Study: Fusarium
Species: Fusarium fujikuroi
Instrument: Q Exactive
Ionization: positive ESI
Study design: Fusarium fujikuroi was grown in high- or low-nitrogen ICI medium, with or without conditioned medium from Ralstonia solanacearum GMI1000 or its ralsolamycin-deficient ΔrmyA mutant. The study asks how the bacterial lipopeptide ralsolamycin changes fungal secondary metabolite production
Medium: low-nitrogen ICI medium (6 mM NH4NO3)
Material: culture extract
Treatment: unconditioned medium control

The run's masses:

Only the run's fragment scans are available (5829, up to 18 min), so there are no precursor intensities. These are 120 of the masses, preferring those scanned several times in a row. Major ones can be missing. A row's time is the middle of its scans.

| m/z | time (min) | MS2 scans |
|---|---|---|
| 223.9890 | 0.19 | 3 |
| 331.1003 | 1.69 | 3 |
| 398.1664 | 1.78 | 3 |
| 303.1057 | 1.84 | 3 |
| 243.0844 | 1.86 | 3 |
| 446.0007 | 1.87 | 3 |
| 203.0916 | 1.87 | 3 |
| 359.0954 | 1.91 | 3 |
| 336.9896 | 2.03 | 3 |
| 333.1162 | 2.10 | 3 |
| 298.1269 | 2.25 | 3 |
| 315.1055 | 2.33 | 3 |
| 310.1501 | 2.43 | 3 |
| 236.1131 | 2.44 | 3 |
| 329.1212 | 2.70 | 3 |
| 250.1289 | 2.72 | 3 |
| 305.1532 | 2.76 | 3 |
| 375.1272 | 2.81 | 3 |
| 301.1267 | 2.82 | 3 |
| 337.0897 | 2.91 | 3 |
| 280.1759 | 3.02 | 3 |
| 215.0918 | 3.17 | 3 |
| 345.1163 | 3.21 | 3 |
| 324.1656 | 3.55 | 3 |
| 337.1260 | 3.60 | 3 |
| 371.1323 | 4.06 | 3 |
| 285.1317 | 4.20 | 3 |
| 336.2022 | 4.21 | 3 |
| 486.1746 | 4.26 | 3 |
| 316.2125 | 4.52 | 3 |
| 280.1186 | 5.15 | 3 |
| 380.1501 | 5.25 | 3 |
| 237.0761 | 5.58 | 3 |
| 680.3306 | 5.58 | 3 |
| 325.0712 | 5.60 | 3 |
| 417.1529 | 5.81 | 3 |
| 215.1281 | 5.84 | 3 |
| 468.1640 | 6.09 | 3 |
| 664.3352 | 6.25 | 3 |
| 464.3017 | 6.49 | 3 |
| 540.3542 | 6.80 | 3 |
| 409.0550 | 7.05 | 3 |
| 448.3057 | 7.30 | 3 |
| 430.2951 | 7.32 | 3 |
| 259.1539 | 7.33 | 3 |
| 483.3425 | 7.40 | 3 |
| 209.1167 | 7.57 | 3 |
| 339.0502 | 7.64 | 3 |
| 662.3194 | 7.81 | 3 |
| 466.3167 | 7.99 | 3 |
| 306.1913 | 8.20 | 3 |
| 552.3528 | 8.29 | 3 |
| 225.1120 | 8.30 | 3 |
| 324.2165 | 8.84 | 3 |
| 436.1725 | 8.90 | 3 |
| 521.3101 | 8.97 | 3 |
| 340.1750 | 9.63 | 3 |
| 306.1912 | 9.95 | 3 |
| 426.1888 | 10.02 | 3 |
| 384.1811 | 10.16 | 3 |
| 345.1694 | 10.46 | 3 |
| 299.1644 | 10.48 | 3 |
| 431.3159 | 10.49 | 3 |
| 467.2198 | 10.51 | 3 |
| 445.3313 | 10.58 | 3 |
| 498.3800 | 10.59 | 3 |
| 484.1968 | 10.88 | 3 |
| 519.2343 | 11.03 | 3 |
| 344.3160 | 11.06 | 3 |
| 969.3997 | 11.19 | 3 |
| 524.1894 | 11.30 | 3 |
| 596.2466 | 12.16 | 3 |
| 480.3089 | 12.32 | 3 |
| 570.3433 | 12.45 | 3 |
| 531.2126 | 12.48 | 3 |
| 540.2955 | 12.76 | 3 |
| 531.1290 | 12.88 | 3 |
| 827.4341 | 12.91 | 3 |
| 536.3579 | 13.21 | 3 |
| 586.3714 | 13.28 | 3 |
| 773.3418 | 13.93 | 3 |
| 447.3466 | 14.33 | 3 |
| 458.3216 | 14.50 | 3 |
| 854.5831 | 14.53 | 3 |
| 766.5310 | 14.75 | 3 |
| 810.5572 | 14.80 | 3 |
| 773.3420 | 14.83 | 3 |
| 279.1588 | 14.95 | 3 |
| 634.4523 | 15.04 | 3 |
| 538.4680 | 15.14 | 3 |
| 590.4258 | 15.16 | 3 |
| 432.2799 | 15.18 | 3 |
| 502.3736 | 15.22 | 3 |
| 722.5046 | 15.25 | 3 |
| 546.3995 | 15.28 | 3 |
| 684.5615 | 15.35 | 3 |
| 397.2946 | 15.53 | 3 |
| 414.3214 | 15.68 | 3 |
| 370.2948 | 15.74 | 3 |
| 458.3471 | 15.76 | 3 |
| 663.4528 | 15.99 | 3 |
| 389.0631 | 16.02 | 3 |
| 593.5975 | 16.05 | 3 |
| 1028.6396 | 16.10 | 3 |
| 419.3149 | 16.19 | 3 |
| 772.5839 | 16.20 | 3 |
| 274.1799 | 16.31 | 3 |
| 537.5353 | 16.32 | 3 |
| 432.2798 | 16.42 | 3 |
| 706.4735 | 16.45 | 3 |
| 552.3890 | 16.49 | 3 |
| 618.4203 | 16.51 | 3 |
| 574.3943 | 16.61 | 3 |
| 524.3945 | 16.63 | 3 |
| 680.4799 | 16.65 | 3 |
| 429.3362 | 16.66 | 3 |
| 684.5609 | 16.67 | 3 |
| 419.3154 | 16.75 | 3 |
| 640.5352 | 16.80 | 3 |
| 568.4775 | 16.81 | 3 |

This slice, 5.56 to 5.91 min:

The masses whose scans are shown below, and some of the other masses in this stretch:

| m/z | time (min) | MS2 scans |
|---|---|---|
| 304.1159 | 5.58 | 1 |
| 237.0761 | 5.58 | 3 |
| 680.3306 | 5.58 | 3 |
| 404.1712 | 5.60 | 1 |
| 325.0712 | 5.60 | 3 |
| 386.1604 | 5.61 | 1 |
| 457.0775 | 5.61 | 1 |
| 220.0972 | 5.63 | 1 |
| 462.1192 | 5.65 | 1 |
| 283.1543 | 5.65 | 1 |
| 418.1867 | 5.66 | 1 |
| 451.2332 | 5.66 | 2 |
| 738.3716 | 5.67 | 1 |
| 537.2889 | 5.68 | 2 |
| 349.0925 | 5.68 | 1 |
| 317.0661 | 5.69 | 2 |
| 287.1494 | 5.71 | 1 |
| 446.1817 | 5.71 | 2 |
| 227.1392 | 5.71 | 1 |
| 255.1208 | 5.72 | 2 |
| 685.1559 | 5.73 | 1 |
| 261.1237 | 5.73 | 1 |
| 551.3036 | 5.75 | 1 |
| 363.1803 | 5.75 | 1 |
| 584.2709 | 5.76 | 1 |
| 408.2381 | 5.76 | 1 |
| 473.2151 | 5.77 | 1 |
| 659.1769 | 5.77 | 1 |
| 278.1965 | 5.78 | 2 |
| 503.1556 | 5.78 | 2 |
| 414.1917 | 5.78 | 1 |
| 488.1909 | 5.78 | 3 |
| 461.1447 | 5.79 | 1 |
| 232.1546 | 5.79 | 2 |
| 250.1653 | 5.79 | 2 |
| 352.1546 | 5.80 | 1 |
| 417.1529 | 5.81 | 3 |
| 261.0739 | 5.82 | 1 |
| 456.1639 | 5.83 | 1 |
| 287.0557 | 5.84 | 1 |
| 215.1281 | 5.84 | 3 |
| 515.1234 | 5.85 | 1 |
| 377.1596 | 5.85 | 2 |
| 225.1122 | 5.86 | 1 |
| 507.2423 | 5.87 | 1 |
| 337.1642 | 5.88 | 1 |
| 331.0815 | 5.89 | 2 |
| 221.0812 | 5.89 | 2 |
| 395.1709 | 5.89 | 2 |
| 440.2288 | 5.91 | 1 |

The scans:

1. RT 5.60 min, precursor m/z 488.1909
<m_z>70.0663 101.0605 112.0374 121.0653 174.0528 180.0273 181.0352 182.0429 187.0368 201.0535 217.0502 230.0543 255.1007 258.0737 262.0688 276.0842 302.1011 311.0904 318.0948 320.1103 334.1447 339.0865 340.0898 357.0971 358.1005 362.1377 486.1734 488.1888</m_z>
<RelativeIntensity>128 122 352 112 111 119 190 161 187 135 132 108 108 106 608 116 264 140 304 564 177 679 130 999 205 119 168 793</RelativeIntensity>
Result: Low-mass fragments fit 121.0653 C8H9O+, 101.0605 C5H9O2+.

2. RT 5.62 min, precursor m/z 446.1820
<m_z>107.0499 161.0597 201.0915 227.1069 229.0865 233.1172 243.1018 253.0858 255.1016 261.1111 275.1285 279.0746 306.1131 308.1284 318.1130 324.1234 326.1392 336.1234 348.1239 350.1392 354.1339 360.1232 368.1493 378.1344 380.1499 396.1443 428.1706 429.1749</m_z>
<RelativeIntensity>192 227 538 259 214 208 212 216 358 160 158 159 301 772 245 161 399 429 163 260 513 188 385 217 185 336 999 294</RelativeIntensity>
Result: Best ion formula, uncertain: C23H28NO8+. Confidence 0.79.
Fragment ions:
  428.1706: C23H26NO7+ loss of H2O
  396.1443: C22H22NO6+
  380.1499: C22H22NO5+
  378.1344: C22H20NO5+
  368.1493: C21H22NO5+ loss of C2H6O3
  360.1232: C22H18NO4+
  354.1339: C20H20NO5+ loss of C3H8O3
  350.1392: C21H20NO4+
  348.1239: C21H18NO4+
  336.1234: C20H18NO4+
  326.1392: C19H20NO4+
  324.1234: C19H18NO4+
  318.1130: C20H16NO3+
  308.1284: C19H18NO3+
  279.0746: C13H13NO6+•
  275.1285: C16H19O4+
  255.1016: C16H15O3+
  253.0858: C16H13O3+
  243.1018: C15H15O3+
  233.1172: C14H17O3+
  229.0865: C14H13O3+
  227.1069: C15H15O2+
  201.0915: C13H13O2+
  161.0597: C10H9O2+
  107.0499: C7H7O+

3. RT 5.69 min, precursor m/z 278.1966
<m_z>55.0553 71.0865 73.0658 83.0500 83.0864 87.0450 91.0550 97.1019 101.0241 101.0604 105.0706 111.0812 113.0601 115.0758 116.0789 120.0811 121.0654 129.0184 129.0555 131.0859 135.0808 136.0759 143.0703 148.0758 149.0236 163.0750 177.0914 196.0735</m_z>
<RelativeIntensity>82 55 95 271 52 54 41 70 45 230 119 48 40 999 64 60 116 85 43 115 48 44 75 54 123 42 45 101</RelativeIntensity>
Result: Candidate ion formulas, none certain: C13H28NO5+, score 0.65. If C13H28NO5+: peaks explained: 143.0703 C7H11O3+, 135.0808 C9H11O+, 131.0859 C10H11+, 129.0555 C6H9O3+, 129.0184 C5H5O4+, 121.0654 C8H9O+, 115.0758 C6H11O2+, 111.0812 C7H11O+, 105.0706 C8H9+, 101.0604 C5H9O2+, 101.0241 C4H5O3+, 97.1019 C7H13+, 91.0550 C7H7+, 87.0450 C4H7O2+, 83.0864 C6H11+, 83.0500 C5H7O+, 73.0658 C4H9O+, 71.0865 C5H11+, 55.0553 C4H7+.

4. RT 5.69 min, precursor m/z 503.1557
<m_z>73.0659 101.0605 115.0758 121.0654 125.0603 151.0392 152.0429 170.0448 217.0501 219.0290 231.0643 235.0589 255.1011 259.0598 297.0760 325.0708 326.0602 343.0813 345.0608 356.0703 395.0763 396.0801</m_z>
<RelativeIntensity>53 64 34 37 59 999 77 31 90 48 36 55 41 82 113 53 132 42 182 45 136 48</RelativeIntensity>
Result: Low-mass fragments fit 125.0603 C7H9O2+, 101.0605 C5H9O2+.

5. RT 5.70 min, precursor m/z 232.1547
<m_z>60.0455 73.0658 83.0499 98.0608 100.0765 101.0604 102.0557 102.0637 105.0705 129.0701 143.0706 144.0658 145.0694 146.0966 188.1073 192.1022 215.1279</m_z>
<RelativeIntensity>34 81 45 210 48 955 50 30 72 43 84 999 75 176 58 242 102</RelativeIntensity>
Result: The ion is C11H22NO4+. Confidence 0.99.
Fragment ions:
  215.1279: C11H19O4+ loss of NH3
  146.0966: C10H12N+
  144.0658: C6H10NO3+ loss of C5H12O
  143.0706: C7H11O3+ loss of C4H11NO
  129.0701: C10H9+
  105.0705: C8H9+
  102.0557: C4H8NO2+
  101.0604: C5H9O2+
  100.0765: C5H10NO+
  98.0608: C5H8NO+
  83.0499: C5H7O+
  73.0658: C4H9O+

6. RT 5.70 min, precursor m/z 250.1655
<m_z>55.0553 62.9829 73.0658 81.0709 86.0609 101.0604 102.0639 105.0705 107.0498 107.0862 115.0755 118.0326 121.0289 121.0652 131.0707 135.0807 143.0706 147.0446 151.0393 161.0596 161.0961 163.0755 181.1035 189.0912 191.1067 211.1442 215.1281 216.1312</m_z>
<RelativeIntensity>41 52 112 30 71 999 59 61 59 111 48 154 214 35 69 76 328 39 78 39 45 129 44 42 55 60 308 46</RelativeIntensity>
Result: Best ion formula, uncertain: C11H24NO5+. Confidence 0.72.
Fragment ions:
  215.1281: C11H19O4+ loss of H2O + NH3
  161.0961: C11H13O+
  135.0807: C9H11O+
  131.0707: C6H11O3+
  121.0289: C7H5O2+
  115.0755: C6H11O2+
  107.0862: C8H11+
  107.0498: C7H7O+
  105.0705: C8H9+
  101.0604: C5H9O2+
  86.0609: C4H8NO+
  73.0658: C4H9O+
  55.0553: C4H7+

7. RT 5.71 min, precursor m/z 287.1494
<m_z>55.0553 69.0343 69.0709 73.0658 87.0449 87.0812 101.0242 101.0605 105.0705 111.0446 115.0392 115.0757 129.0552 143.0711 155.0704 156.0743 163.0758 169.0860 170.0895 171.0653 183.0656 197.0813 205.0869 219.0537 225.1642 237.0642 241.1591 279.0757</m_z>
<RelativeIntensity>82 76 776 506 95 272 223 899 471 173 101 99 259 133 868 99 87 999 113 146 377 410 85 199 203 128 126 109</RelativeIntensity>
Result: Best ion formula, uncertain: C14H23O6+. Confidence 0.77.
Fragment ions:
  205.0869: C12H13O3+
  197.0813: C10H13O4+ loss of C4H10O2
  183.0656: C9H11O4+
  171.0653: C8H11O4+
  169.0860: C9H13O3+
  155.0704: C8H11O3+
  143.0711: C7H11O3+
  129.0552: C6H9O3+
  115.0757: C6H11O2+
  115.0392: C5H7O3+
  111.0446: C6H7O2+
  105.0705: C8H9+
  101.0605: C5H9O2+
  101.0242: C4H5O3+
  87.0812: C5H11O+
  87.0449: C4H7O2+
  73.0658: C4H9O+
  69.0709: C5H9+
  69.0343: C4H5O+
  55.0553: C4H7+

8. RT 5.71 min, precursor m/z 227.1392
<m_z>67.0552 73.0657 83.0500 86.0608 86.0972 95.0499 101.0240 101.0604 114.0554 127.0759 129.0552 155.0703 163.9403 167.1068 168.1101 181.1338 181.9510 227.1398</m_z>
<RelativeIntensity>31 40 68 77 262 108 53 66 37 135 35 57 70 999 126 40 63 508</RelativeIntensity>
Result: Likely formula C11H18N2O3 ([M+H]+, ion C11H19N2O3+). Confidence 0.99. Class: Carboxylic acids and derivatives.
Fragment ions:
  227.1398: precursor
  167.1068: C10H15O2+ loss of CH4N2O
  155.0703: C8H11O3+ loss of C3H8N2
  127.0759: C7H11O2+
  101.0604: C5H9O2+
  101.0240: C4H5O3+
  95.0499: C6H7O+
  86.0972: C5H12N+
  86.0608: C4H8NO+
  83.0500: C5H7O+
  73.0657: C4H9O+

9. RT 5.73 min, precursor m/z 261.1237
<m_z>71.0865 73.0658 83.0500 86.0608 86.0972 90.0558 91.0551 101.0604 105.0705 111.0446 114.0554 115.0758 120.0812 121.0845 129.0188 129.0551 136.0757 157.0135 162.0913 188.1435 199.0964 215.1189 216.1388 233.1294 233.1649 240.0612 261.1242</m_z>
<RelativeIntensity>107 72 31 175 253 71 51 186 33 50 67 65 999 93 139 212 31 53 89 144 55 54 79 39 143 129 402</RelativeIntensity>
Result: Likely formula C14H16N2O3 ([M+H]+, ion C14H17N2O3+). Confidence 0.83. Class: Carboxylic acids and derivatives.
Fragment ions:
  261.1242: precursor
  215.1189: C13H15N2O+ loss of CH2O2
  162.0913: C10H12NO+ loss of C4H5NO2
  129.0551: C6H9O3+
  120.0812: C8H10N+
  115.0758: C6H11O2+
  114.0554: C5H8NO2+
  111.0446: C6H7O2+
  101.0604: C5H9O2+
  91.0551: C7H7+
  90.0558: C3H8NO2+
  86.0972: C5H12N+
  86.0608: C4H8NO+
  73.0658: C4H9O+
  71.0865: C5H11+

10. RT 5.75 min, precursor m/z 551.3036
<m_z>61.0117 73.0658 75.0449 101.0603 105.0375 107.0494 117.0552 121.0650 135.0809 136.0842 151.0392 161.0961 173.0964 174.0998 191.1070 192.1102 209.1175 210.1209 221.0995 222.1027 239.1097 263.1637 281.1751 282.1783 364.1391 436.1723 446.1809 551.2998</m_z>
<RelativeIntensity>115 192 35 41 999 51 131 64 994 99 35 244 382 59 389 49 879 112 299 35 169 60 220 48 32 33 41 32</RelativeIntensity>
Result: Low-mass fragments fit 135.0809 C9H11O+, 117.0552 C5H9O3+, 107.0494 C7H7O+, 73.0658 C4H9O+.

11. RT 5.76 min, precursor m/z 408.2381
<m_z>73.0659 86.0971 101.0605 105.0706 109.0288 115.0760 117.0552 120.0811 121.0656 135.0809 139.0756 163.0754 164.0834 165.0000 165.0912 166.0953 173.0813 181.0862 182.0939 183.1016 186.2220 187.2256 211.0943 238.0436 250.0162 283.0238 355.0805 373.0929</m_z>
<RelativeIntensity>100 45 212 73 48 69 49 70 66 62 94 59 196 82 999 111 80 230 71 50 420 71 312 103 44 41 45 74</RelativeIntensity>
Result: The ion is C22H34NO6+. Confidence 0.96.
Fragment ions:
  186.2220: C12H28N+
  183.1016: C10H15O3+
  181.0862: C10H13O3+
  173.0813: C8H13O4+
  165.0912: C10H13O2+
  164.0834: C10H12O2+•
  163.0754: C10H11O2+
  139.0756: C8H11O2+
  135.0809: C9H11O+
  121.0656: C8H9O+
  117.0552: C5H9O3+
  115.0760: C6H11O2+
  109.0288: C6H5O2+
  105.0706: C8H9+
  101.0605: C5H9O2+
  73.0659: C4H9O+

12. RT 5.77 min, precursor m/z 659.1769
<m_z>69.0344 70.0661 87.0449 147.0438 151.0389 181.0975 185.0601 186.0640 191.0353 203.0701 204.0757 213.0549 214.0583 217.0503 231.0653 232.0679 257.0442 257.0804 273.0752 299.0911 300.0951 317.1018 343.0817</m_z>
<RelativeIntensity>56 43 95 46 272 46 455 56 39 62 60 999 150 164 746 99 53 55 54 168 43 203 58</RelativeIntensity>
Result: Low-mass fragments fit 87.0449 C4H7O2+, 69.0344 C4H5O+. Candidate ion formulas, none certain: C23H35N2O20+, score 0.21.

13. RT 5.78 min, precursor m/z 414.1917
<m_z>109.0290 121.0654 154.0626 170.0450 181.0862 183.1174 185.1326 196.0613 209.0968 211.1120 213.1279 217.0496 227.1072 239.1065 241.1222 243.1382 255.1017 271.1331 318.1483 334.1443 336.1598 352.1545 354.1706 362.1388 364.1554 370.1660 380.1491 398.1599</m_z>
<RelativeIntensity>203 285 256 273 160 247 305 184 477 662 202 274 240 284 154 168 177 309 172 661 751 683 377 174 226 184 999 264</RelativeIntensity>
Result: Likely formula C23H27NO6 ([M+H]+, ion C23H28NO6+). Confidence 0.81.
Fragment ions:
  398.1599: C22H24NO6+ loss of CH4
  380.1491: C22H22NO5+
  370.1660: C21H24NO5+ loss of C2H4O
  364.1554: C22H22NO4+
  362.1388: C22H20NO4+
  354.1706: C21H24NO4+ loss of C2H4O2
  352.1545: C21H22NO4+ loss of C2H6O2
  336.1598: C21H22NO3+ loss of C2H6O3
  334.1443: C21H20NO3+
  318.1483: C21H20NO2+
  271.1331: C17H19O3+
  255.1017: C16H15O3+
  243.1382: C16H19O2+
  241.1222: C16H17O2+
  239.1065: C16H15O2+
  227.1072: C15H15O2+
  217.0496: C12H9O4+
  213.1279: C15H17O+
  211.1120: C15H15O+
  209.0968: C15H13O+
  196.0613: C9H10NO4+
  185.1326: C14H17+
  183.1174: C14H15+
  181.0862: C10H13O3+
  170.0450: C7H8NO4+
  154.0626: C8H10O3+•
  121.0654: C8H9O+
  109.0290: C6H5O2+

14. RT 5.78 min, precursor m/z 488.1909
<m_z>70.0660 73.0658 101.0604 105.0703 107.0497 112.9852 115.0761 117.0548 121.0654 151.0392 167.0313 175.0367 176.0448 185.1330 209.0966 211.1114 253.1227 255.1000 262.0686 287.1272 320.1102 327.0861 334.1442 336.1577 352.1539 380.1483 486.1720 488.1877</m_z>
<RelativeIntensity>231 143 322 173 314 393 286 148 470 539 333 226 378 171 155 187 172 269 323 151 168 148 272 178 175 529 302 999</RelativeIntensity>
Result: Low-mass fragments fit 121.0654 C8H9O+, 117.0548 C5H9O3+, 115.0761 C6H11O2+, 107.0497 C7H7O+, 105.0703 C8H9+, 101.0604 C5H9O2+, 73.0658 C4H9O+, 70.0660 C4H8N+. Often a marker: 70.0660 (proline immonium); isomers are possible.

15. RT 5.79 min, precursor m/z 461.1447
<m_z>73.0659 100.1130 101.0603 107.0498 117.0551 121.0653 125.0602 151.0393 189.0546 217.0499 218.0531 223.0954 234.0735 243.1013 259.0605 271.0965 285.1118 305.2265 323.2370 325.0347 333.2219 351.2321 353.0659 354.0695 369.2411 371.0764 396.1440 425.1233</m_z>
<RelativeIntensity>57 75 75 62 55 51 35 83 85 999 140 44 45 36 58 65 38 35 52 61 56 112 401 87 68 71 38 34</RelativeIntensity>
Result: Low-mass fragments fit 121.0653 C8H9O+, 117.0551 C5H9O3+, 107.0498 C7H7O+, 101.0603 C5H9O2+, 100.1130 C6H14N+.

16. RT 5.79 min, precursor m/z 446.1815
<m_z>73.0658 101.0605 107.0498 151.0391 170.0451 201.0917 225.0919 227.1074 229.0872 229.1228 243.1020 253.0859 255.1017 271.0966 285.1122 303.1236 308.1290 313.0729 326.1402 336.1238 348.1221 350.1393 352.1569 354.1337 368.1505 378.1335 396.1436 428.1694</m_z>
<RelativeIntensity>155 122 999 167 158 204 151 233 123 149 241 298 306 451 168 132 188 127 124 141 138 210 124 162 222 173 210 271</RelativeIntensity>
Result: Likely metal adduct ion. Confidence 0.51.

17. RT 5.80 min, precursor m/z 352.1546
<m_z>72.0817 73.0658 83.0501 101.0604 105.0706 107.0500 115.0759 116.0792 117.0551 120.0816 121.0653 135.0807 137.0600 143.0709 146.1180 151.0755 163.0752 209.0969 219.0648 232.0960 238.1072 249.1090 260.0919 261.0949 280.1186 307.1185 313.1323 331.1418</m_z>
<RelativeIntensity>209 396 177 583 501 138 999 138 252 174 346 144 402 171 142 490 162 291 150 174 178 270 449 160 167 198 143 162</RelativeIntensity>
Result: Best ion formula, uncertain: C21H22NO4+. Confidence 0.58.
Fragment ions:
  313.1323: C18H19NO4+•
  260.0919: C14H14NO4+ loss of C7H8
  238.1072: C12H16NO4+
  219.0648: C12H11O4+
  209.0969: C15H13O+
  163.0752: C10H11O2+
  151.0755: C9H11O2+
  143.0709: C7H11O3+
  137.0600: C8H9O2+
  135.0807: C9H11O+
  121.0653: C8H9O+
  120.0816: C8H10N+
  117.0551: C5H9O3+
  115.0759: C6H11O2+
  107.0500: C7H7O+
  105.0706: C8H9+
  101.0604: C5H9O2+
  83.0501: C5H7O+
  73.0658: C4H9O+
  72.0817: C4H10N+

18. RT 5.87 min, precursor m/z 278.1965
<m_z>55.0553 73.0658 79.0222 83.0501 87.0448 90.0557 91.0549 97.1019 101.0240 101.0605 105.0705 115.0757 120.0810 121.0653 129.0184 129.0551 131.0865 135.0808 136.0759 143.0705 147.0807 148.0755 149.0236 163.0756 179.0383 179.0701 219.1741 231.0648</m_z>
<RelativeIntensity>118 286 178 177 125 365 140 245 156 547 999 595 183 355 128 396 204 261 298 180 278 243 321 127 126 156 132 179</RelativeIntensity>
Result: Best ion formula, uncertain: C13H28NO5+. This spectrum alone may not be enough to confirm it. Confidence 0.55.
Fragment ions:
  147.0807: C10H11O+
  143.0705: C7H11O3+
  135.0808: C9H11O+
  131.0865: C10H11+
  129.0551: C6H9O3+
  129.0184: C5H5O4+
  121.0653: C8H9O+
  115.0757: C6H11O2+
  105.0705: C8H9+
  101.0605: C5H9O2+
  101.0240: C4H5O3+
  97.1019: C7H13+
  91.0549: C7H7+
  87.0448: C4H7O2+
  83.0501: C5H7O+
  73.0658: C4H9O+
  55.0553: C4H7+

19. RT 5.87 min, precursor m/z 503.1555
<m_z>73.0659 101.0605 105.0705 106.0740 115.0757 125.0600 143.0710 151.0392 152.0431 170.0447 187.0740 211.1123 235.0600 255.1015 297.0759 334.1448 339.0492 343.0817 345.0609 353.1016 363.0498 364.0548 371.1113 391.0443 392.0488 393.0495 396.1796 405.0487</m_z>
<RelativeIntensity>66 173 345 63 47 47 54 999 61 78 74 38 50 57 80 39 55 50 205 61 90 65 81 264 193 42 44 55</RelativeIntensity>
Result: Low-mass fragments fit 143.0710 C7H11O3+, 105.0705 C8H9+, 101.0605 C5H9O2+.

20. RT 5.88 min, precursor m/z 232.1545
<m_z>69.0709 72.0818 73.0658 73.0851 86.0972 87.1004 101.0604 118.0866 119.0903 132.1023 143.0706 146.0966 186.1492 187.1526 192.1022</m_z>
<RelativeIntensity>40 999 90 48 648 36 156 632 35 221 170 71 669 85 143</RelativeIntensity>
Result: Level 3: related to the [M+H]+ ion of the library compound, CCCC(NC(=O)CC)C(=O)O, with +C3H6O (+58.0419 Da). 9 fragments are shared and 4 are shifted. That gives C11H21NO4 ([M+H]+). The scaffold is a hypothesis.
Fragment ions:
  186.1492: C10H20NO2+ loss of CH2O2
  132.1023: C6H14NO2+
  118.0866: C5H12NO2+
  86.0972: C5H12N+
  72.0818: C4H10N+
  69.0709: C5H9+

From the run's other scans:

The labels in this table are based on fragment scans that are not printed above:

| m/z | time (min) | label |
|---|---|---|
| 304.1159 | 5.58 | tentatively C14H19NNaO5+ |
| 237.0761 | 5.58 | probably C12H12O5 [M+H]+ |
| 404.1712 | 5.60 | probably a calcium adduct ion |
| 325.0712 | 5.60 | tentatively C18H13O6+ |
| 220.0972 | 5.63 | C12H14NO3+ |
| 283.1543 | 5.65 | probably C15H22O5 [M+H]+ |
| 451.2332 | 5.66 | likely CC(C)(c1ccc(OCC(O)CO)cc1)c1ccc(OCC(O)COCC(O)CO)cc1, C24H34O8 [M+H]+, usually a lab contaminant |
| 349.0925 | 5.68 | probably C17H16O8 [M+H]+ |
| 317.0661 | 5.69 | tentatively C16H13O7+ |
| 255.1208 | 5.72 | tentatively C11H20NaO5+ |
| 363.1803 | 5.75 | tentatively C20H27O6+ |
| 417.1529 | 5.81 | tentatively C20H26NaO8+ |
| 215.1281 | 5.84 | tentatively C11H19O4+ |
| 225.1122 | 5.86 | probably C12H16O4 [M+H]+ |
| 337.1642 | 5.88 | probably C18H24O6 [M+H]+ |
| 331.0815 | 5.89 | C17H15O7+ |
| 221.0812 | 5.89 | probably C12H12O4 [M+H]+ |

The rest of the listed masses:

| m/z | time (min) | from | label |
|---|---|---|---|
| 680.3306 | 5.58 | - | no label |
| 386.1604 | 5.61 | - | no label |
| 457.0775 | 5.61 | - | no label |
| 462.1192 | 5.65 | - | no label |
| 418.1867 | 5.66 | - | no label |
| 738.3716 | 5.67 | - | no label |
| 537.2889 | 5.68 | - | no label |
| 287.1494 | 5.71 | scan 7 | tentatively C14H23O6+ |
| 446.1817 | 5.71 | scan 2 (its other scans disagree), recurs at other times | tentatively C23H28NO8+ (perhaps background, or a peak's tail) |
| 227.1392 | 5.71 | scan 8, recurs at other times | probably C11H18N2O3 [M+H]+ (perhaps background, or a peak's tail) |
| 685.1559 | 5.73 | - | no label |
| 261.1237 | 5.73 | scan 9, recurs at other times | probably C14H16N2O3 [M+H]+ (perhaps background, or a peak's tail) |
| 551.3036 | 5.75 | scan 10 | no label |
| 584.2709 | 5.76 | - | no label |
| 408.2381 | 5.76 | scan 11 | C22H34NO6+ |
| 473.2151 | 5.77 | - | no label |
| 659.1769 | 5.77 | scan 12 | no label |
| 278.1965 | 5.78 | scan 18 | tentatively C13H28NO5+ |
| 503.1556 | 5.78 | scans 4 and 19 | no label |
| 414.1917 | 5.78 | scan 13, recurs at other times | probably C23H27NO6 [M+H]+ (perhaps background, or a peak's tail) |
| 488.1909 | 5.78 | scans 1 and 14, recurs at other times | no label (perhaps background, or a peak's tail) |
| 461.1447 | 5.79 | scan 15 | no label |
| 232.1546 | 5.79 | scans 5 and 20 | probably C11H21NO4 [M+H]+ |
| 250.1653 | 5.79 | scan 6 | tentatively C11H24NO5+ |
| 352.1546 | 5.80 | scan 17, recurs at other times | tentatively C21H22NO4+ (perhaps background, or a peak's tail) |
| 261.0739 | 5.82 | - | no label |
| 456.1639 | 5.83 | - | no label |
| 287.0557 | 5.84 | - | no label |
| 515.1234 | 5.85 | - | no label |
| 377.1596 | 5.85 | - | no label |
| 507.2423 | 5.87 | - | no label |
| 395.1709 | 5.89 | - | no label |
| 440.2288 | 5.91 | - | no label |